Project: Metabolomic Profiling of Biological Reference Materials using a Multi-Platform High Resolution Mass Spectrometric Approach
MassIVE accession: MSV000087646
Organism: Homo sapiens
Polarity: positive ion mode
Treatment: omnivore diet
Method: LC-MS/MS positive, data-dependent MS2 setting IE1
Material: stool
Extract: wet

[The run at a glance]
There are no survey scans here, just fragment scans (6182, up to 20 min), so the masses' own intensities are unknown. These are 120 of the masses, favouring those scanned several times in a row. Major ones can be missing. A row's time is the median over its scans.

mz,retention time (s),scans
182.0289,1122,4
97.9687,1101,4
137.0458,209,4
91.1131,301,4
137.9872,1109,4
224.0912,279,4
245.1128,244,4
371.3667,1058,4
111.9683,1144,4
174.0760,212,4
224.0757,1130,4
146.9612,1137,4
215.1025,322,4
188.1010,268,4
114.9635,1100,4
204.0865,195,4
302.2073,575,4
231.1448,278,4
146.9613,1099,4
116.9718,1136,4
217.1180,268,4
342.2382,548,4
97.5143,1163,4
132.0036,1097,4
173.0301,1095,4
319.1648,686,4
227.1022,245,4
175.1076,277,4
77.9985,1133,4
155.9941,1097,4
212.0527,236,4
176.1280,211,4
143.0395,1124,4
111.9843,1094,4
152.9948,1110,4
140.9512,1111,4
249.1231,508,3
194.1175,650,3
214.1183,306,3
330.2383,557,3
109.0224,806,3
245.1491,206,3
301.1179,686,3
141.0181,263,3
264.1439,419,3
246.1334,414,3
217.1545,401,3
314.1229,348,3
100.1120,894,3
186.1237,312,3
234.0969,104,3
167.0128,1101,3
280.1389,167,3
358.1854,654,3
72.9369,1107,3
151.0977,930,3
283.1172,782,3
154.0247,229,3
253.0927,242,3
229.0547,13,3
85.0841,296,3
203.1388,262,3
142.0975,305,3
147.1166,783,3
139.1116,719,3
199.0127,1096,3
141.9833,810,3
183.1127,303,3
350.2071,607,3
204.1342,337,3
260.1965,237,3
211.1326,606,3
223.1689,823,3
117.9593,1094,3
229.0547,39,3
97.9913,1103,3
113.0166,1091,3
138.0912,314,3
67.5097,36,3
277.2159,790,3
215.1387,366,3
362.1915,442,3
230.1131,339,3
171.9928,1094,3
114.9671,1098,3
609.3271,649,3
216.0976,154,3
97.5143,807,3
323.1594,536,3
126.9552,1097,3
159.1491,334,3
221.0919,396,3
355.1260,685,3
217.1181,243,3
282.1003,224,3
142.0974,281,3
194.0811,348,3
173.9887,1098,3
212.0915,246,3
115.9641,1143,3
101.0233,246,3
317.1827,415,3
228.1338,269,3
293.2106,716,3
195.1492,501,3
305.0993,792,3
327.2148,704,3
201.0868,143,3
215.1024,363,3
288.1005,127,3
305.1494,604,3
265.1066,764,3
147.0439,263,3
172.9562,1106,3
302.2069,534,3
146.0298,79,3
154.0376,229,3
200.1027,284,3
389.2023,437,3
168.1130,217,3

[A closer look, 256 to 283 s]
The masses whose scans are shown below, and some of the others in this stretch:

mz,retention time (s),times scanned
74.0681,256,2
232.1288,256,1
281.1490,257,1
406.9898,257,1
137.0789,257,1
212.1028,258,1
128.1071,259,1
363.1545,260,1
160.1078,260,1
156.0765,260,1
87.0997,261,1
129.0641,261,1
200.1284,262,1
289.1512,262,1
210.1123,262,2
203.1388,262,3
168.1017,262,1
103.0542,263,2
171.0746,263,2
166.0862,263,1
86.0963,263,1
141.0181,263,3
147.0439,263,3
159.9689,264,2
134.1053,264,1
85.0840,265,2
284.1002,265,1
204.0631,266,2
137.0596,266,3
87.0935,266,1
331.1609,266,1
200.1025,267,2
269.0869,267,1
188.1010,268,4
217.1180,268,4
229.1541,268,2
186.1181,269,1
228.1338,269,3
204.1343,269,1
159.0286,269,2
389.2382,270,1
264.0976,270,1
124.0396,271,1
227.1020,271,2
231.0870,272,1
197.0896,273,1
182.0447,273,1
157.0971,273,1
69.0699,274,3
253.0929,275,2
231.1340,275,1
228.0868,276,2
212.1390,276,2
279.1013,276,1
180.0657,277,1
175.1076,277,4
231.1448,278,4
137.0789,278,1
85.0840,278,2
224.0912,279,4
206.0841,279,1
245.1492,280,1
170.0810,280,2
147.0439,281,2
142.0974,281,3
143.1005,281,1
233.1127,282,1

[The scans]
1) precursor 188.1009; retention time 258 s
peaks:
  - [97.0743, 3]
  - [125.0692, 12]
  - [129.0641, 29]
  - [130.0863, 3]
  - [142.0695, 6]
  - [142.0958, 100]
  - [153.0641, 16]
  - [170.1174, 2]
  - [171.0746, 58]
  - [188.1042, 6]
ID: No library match. Formula: undetermined. Losses from the precursor: NH3 to 171.0746, H2O + NH3 to 153.0641, CH2O2 to 142.0958.

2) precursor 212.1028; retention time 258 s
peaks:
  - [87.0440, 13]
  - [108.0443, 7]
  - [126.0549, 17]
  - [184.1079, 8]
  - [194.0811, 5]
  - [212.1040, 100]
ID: Tentative composition C9H14N3O3+. Estimated probability 0.82.
Fragment ions: 212.1040 C9H14N3O3+ precursor; 184.1079 C8H14N3O2+ (loss of CO); 126.0549 C6H8NO2+ (loss of C3H6N2O); 108.0443 C6H6NO+; 87.0440 C4H7O2+

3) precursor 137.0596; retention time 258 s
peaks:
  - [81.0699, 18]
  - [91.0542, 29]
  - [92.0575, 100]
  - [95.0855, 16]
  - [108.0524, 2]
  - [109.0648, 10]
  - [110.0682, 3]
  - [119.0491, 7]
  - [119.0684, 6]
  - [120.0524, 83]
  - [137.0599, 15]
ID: Ion C8H9O2+, likely [M+H]+ of C8H8O2; structure open. Some main peaks are unassigned, so the spectrum may be mixed.

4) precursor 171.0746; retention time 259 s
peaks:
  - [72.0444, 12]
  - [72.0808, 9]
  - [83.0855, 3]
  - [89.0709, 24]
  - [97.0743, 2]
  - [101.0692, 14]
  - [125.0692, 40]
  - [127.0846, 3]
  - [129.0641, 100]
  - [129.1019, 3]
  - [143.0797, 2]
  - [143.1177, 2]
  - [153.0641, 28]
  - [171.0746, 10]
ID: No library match. Formula: undetermined. Losses from the precursor: H2O to 153.0641, C2H2O to 129.0641, CH2O2 to 125.0692. By mass alone: 89.0709 C3H9N2O+, 72.0808 C4H10N+, 72.0444 C3H6NO+.

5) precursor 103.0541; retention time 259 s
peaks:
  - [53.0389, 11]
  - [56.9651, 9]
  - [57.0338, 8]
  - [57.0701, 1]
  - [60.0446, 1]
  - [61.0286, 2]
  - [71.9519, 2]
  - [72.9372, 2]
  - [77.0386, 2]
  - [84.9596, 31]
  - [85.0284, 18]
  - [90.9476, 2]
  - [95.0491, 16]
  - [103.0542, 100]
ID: Ion formula C8H7+; adduct and structure open. Another ion of the same compound would help confirm this.

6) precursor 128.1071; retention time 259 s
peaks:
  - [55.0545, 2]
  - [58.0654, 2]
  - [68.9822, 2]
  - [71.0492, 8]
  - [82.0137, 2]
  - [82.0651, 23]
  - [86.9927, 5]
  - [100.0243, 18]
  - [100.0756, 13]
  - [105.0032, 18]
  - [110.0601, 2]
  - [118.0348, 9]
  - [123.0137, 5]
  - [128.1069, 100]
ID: Ion formula C7H14NO+; adduct and structure open.

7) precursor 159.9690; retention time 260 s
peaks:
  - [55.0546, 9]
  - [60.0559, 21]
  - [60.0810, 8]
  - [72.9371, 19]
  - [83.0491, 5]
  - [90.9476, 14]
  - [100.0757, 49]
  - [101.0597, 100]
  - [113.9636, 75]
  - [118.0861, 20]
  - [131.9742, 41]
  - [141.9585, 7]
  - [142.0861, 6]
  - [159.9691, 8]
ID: Likely inorganic or metal-containing ion. Estimated probability 0.80.

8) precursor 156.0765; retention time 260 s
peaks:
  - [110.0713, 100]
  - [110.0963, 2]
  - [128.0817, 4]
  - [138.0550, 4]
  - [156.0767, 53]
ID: [M+H]+ of C6H9N3O2, probably histidine, NC(Cc1c[nH]cn1)C(=O)O. Estimated probability 0.75.
Fragment ions: 156.0767 C6H10N3O2+ precursor; 110.0713 C5H8N3+ histidine immonium
Possible structures for C6H9N3O2 [M+H]+ (probability): 75% histidine, NC(Cc1c[nH]cn1)C(=O)O; 25% none of these

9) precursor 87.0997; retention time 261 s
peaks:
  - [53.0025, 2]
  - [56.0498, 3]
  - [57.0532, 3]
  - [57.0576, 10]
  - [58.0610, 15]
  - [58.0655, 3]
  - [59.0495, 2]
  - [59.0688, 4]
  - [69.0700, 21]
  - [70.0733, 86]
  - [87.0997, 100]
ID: Ion formula C5H12N+; adduct and structure open. What was isolated is the M+1 isotope of that ion.

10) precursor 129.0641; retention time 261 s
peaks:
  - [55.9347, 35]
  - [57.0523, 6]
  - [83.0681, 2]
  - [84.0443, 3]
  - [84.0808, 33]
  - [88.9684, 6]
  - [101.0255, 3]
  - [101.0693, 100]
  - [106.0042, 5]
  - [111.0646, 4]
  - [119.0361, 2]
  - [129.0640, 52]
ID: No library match. Formula: undetermined. Losses from the precursor: CO to 101.0693.

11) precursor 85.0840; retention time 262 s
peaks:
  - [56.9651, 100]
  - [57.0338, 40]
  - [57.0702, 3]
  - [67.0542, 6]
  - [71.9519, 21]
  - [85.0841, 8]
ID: Tentative composition C5H10N+. What was isolated is the M+1 isotope of that ion.

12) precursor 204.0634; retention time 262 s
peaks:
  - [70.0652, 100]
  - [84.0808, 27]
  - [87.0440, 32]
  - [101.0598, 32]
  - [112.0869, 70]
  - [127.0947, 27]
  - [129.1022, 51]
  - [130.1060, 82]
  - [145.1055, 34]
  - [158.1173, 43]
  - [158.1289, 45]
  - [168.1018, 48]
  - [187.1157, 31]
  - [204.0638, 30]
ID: Ion formula C9H11NNaO3+; adduct and structure open. A better scan would help confirm this.

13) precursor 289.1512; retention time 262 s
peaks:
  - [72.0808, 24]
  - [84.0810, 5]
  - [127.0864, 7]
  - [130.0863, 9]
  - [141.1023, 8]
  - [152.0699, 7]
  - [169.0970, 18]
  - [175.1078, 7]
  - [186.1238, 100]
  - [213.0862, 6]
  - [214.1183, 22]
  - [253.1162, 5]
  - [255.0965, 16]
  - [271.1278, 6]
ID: Ion C11H21N4O5+, likely [M+H]+ of C11H20N4O5; structure open. Estimated probability 0.98.
Fragment ions: 214.1183 C9H16N3O3+ (loss of C2H5NO2); 213.0862 C9H13N2O4+ (loss of C2H8N2O); 186.1238 C8H16N3O2+; 175.1078 C7H15N2O3+; 169.0970 C8H13N2O2+; 152.0699 C8H10NO2+; 141.1023 C7H13N2O+; 130.0863 C6H12NO2+; 127.0864 C6H11N2O+; 84.0810 C5H10N+; 72.0808 C4H10N+
Possible structures for C11H20N4O5 [M+H]+ (probability): 17% Asn-Val-Gly, CC(C)C(NC(=O)C(N)CC(N)=O)C(=O)NCC(=O)O; 83% none of these

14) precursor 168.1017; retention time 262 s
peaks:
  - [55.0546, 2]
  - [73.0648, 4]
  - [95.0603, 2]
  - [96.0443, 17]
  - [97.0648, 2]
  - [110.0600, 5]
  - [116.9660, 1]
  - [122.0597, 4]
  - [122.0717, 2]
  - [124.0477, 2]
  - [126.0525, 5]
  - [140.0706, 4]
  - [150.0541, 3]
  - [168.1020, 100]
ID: Ion formula C9H14NO2+; adduct and structure open. A better scan would help confirm this. Estimated probability 0.94.
Fragment ions: 168.1020 C9H14NO2+ precursor; 140.0706 C7H10NO2+ (loss of C2H4); 122.0597 C7H8NO+ (loss of C2H6O); 110.0600 C6H8NO+ (loss of C3H6O); 97.0648 C6H9O+ (loss of C3H5NO); 96.0443 C5H6NO+ (loss of C4H8O); 73.0648 C4H9O+ (loss of C5H5NO); 55.0546 C4H7+
Possible structures for C9H13NO2 [M+H]+ (probability): 38% pyrithyldione, CCC1(CC)C(=O)C=CN=C1O; 62% none of these

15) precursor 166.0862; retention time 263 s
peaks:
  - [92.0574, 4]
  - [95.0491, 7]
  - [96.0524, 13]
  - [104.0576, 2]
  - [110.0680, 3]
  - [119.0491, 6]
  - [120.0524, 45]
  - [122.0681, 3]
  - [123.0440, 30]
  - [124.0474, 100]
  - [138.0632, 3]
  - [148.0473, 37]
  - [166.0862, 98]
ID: Ion formula C9H12NO2+; adduct and structure open. Some main peaks are unassigned, so the spectrum may be mixed.

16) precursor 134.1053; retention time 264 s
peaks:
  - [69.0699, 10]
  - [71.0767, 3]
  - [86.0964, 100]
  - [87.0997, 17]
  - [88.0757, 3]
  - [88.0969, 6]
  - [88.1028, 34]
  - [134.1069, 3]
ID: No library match. Formula: undetermined. By mass alone: 86.0964 C5H12N+, 69.0699 C5H9+.

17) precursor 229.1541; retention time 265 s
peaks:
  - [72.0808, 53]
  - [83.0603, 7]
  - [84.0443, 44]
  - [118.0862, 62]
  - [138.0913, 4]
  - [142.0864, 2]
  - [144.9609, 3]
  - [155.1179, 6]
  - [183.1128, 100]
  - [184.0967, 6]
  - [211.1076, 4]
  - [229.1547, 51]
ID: Ion C11H21N2O3+, likely [M+H]+ of C11H20N2O3; structure open. Estimated probability 0.75. Class: Carboxylic acids and derivatives.
Fragment ions: 229.1547 C11H21N2O3+ precursor; 184.0967 C9H14NO3+ (loss of C2H7N); 183.1128 C9H15N2O2+ (loss of C2H6O); 155.1179 C8H15N2O+ (loss of C3H6O2); 138.0913 C8H12NO+ (loss of C3H9NO2); 118.0862 C5H12NO2+; 84.0443 C4H6NO+; 83.0603 C4H7N2+; 72.0808 C4H10N+

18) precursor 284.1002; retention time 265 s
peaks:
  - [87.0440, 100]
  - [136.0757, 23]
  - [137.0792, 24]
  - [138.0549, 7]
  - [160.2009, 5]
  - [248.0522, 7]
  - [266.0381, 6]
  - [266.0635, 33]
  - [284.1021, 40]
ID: Ion C10H19KN3O4+, likely [M+K]+ of C10H19N3O4; structure open. Estimated probability 0.90. Class: Carboxylic acids and derivatives. Another ion of the same compound would help confirm this.
Fragment ions: 284.1021 C10H19KN3O4+ precursor; 138.0549 C7H8NO2+; 136.0757 C8H10NO+; 87.0440 C4H7O2+

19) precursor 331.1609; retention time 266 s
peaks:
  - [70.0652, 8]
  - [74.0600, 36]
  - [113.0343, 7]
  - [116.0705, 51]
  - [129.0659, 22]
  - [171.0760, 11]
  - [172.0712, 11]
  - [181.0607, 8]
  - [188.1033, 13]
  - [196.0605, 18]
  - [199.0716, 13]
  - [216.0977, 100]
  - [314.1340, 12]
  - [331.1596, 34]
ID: [M+H]+ of C13H22N4O6; a weak lead is Thr-Asn-Pro, CC(O)C(N)C(=O)NC(CC(N)=O)C(=O)N1CCCC1C(=O)O or something close to it. Estimated probability 0.52. Class: Polypeptides.
Fragment ions: 331.1596 C13H23N4O6+ precursor; 314.1340 C13H20N3O6+ (loss of NH3); 216.0977 C8H14N3O4+; 199.0716 C8H11N2O4+; 196.0605 C9H10NO4+; 188.1033 C7H14N3O3+; 181.0607 C8H9N2O3+; 172.0712 C6H10N3O3+; 171.0760 C7H11N2O3+; 129.0659 C5H9N2O2+; 116.0705 C5H10NO2+; 113.0343 C4H5N2O2+; 74.0600 C3H8NO+; 70.0652 C4H8N+
Possible structures for C13H22N4O6 [M+H]+ (probability): 45% Thr-Asn-Pro, CC(O)C(N)C(=O)NC(CC(N)=O)C(=O)N1CCCC1C(=O)O; 55% none of these

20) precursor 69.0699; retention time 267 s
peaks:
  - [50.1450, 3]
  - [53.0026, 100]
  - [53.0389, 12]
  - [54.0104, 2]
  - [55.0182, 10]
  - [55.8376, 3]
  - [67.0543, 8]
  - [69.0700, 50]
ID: Tentative composition C5H9+.

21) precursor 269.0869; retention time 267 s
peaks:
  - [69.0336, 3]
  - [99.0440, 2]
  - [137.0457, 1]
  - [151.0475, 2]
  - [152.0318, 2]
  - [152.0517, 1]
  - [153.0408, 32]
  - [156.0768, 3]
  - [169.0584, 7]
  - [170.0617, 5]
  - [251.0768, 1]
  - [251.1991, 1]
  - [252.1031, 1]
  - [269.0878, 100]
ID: Ion C10H13N4O5+, likely [M+H]+ of C10H12N4O5; structure open. Estimated probability 0.71.
Fragment ions: 269.0878 C10H13N4O5+ precursor; 156.0768 C6H10N3O2+; 153.0408 C5H5N4O2+; 99.0440 C5H7O2+; 69.0336 C4H5O+

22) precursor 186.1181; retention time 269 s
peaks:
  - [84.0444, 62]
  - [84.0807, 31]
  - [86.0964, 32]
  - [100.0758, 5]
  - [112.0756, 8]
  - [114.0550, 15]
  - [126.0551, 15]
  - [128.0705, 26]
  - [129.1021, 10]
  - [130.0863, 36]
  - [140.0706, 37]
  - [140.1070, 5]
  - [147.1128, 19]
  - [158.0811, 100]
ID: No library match. Formula: undetermined.

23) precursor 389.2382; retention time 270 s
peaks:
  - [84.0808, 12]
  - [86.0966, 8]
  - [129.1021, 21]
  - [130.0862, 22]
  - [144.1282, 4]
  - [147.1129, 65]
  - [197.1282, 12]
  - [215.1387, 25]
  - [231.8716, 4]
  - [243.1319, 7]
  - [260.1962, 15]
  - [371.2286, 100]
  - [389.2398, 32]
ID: Ion C17H33N4O6+, likely [M+H]+ of C17H32N4O6; structure open. Estimated probability 0.99. Class: Polypeptides.
Fragment ions: 389.2398 C17H33N4O6+ precursor; 371.2286 C17H31N4O5+ (loss of H2O); 260.1962 C12H26N3O3+; 215.1387 C10H19N2O3+; 197.1282 C10H17N2O2+; 147.1129 C6H15N2O2+; 130.0862 C6H12NO2+; 129.1021 C6H13N2O+; 86.0966 C5H12N+; 84.0808 C5H10N+
Possible structures for C17H32N4O6 [M+H]+ (probability): 8% glutamylleucyllysine, CC(C)CC(NC(=O)C(N)CCC(=O)O)C(=O)NC(CCCCN)C(=O)O; 3% glutamylisoleucyllysine, CCC(C)C(NC(=O)C(N)CCC(=O)O)C(=O)NC(CCCCN)C(=O)O; 89% none of these

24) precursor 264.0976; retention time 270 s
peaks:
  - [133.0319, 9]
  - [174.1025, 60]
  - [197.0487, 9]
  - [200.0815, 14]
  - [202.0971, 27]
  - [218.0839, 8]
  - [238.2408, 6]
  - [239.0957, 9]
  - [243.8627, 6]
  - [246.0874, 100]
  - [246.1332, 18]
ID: Ion C12H14N3O4+, likely [M+H]+ of C12H13N3O4; structure open. Estimated probability 0.91.
Fragment ions: 246.0874 C12H12N3O3+ (loss of H2O); 202.0971 C11H12N3O+ (loss of CH2O3); 200.0815 C11H10N3O+ (loss of CH2O2 + H2O); 174.1025 C10H12N3+ (loss of C2H2O4)
Possible structures for C12H13N3O4 [M+H]+ (probability): 15% O=Cc1ccc(CO)n1C(Cc1cnc[nH]1)C(=O)O (in silico); 85% none of these

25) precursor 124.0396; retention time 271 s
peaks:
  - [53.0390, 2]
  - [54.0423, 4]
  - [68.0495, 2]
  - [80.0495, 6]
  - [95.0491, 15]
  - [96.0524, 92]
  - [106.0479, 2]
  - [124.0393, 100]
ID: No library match. Formula: undetermined. By mass alone: 80.0495 C5H6N+.

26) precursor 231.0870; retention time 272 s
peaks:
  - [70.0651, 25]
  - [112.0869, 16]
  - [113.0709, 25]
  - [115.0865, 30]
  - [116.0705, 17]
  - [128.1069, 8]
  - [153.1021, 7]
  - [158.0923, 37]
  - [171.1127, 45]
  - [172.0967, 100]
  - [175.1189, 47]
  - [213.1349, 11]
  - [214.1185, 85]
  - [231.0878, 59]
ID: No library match. Formula: undetermined. By mass alone: 153.1021 C8H13N2O+, 115.0865 C5H11N2O+, 113.0709 C5H9N2O+, 112.0869 C5H10N3+, 70.0651 C4H8N+.

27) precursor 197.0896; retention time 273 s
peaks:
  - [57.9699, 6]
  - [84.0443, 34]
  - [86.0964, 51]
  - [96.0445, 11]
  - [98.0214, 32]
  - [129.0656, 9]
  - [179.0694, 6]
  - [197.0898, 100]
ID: [M+Na]+ of C7H14N2O3; probably Gly-Val, CC(C)C(NC(=O)CN)C(=O)O or a near isomer. Another ion of the same compound would help confirm this. Estimated probability 0.75.
Fragment ions: 197.0898 C7H14N2NaO3+ precursor; 129.0656 C5H9N2O2+ (loss of C2H5NaO); 98.0214 C2H5NNaO2+ (loss of C5H9NO); 96.0445 C5H6NO+; 86.0964 C5H12N+; 84.0443 C4H6NO+

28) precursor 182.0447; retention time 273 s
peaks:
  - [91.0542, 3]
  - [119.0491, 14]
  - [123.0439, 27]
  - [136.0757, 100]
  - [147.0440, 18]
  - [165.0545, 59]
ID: Tentative composition C8H8NO4+. Another ion of the same compound would help confirm this. Some main peaks are unassigned, so the spectrum may be mixed.

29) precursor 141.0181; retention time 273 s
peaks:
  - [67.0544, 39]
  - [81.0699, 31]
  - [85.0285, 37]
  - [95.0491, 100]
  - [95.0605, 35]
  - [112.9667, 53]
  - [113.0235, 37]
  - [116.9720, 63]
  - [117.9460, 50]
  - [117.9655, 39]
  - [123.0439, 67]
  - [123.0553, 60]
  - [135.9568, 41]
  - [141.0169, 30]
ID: Ion formula C6H5O4+; adduct and structure open. A better scan would help confirm this.

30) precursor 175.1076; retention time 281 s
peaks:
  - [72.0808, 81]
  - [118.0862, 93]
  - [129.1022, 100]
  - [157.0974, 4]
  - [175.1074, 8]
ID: Comes out with scan 27, and the two masses fit one molecule, C7H14N2O3, as [M+Na]+ there and [M+H]+ here. Gly-Val, C7H14N2O3, [M+H]+, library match (level 2). SMILES C(N)C(O)=NC(C(=O)O)C(C)C Could also be CC(CC(N)=O)NC(C)C(=O)O. Class: Organic acids and derivatives > Carboxylic acids and derivatives.
Fragment ions: 175.1074 C7H15N2O3+ precursor; 157.0974 C7H13N2O2+ (loss of H2O); 129.1022 C6H13N2O+ (loss of CH2O2); 118.0862 C5H12NO2+ (loss of C2H3NO); 72.0808 C4H10N+

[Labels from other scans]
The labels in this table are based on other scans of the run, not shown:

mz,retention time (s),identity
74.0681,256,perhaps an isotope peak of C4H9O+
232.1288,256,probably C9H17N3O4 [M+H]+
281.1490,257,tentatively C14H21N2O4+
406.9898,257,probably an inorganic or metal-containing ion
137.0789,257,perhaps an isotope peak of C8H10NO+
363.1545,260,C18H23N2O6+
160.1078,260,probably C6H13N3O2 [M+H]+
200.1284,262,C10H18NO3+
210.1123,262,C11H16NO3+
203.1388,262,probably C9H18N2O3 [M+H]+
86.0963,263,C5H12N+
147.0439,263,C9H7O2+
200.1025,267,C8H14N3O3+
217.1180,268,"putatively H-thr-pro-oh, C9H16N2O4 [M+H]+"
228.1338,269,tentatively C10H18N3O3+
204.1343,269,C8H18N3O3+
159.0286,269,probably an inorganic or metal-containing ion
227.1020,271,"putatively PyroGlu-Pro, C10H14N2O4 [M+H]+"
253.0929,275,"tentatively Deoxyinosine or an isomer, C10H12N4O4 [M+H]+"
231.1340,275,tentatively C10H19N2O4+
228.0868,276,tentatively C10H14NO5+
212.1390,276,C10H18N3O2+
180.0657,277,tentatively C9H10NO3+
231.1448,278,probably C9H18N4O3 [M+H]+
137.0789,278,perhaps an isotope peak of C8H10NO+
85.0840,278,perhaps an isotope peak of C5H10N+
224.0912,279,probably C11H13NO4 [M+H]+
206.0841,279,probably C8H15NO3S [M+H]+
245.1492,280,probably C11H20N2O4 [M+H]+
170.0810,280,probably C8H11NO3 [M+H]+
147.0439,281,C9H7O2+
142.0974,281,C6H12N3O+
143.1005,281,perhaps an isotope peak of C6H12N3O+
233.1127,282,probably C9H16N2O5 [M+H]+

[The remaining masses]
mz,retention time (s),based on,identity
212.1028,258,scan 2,tentatively C9H14N3O3+
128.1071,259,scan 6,probably C7H14NO+
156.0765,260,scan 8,"likely histidine, C6H9N3O2 [M+H]+"
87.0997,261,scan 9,perhaps an isotope peak of C5H12N+
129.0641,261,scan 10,unassigned
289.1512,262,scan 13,probably C11H20N4O5 [M+H]+
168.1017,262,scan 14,probably C9H14NO2+
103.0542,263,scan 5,probably C8H7+
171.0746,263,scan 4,unassigned
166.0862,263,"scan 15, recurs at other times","probably C9H12NO2+ (the spectrum may be mixed) (perhaps background, or a peak's tail)"
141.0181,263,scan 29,probably C6H5O4+
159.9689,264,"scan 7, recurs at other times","probably an inorganic or metal-containing ion (perhaps background, or a peak's tail)"
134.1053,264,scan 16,unassigned
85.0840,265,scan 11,perhaps an isotope peak of C5H10N+
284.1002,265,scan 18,probably C10H19N3O4 [M+K]+
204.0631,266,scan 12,probably C9H11NNaO3+
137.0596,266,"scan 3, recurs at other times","probably C8H8O2 [M+H]+ (the spectrum may be mixed) (perhaps background, or a peak's tail)"
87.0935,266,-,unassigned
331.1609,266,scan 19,"tentatively Thr-Asn-Pro or an isomer, C13H22N4O6 [M+H]+"
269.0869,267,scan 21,probably C10H12N4O5 [M+H]+
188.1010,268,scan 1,unassigned
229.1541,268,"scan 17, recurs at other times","probably C11H20N2O3 [M+H]+ (perhaps background, or a peak's tail)"
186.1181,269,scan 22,unassigned
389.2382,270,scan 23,probably C17H32N4O6 [M+H]+
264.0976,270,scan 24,probably C12H13N3O4 [M+H]+
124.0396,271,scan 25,unassigned
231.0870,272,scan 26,unassigned
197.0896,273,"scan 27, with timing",probably [M+Na]+ of the molecule that gives 175.1076 (putatively Gly-Val or an isomer)
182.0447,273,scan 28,tentatively C8H8NO4+ (the spectrum may be mixed)
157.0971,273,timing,probably [M+H-H2O]+ of the molecule that gives 175.1076 (putatively Gly-Val or an isomer)
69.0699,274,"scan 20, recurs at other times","tentatively C5H9+ (perhaps background, or a peak's tail)"
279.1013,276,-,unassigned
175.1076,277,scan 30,"putatively Gly-Val or an isomer, C7H14N2O3 [M+H]+"

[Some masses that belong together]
- At 277 s, 3 masses probably come from one molecule, putatively Gly-Val or an isomer (C7H14N2O3): 175.1076 [M+H]+, 197.0896 [M+Na]+ and 157.0971 [M+H-H2O]+.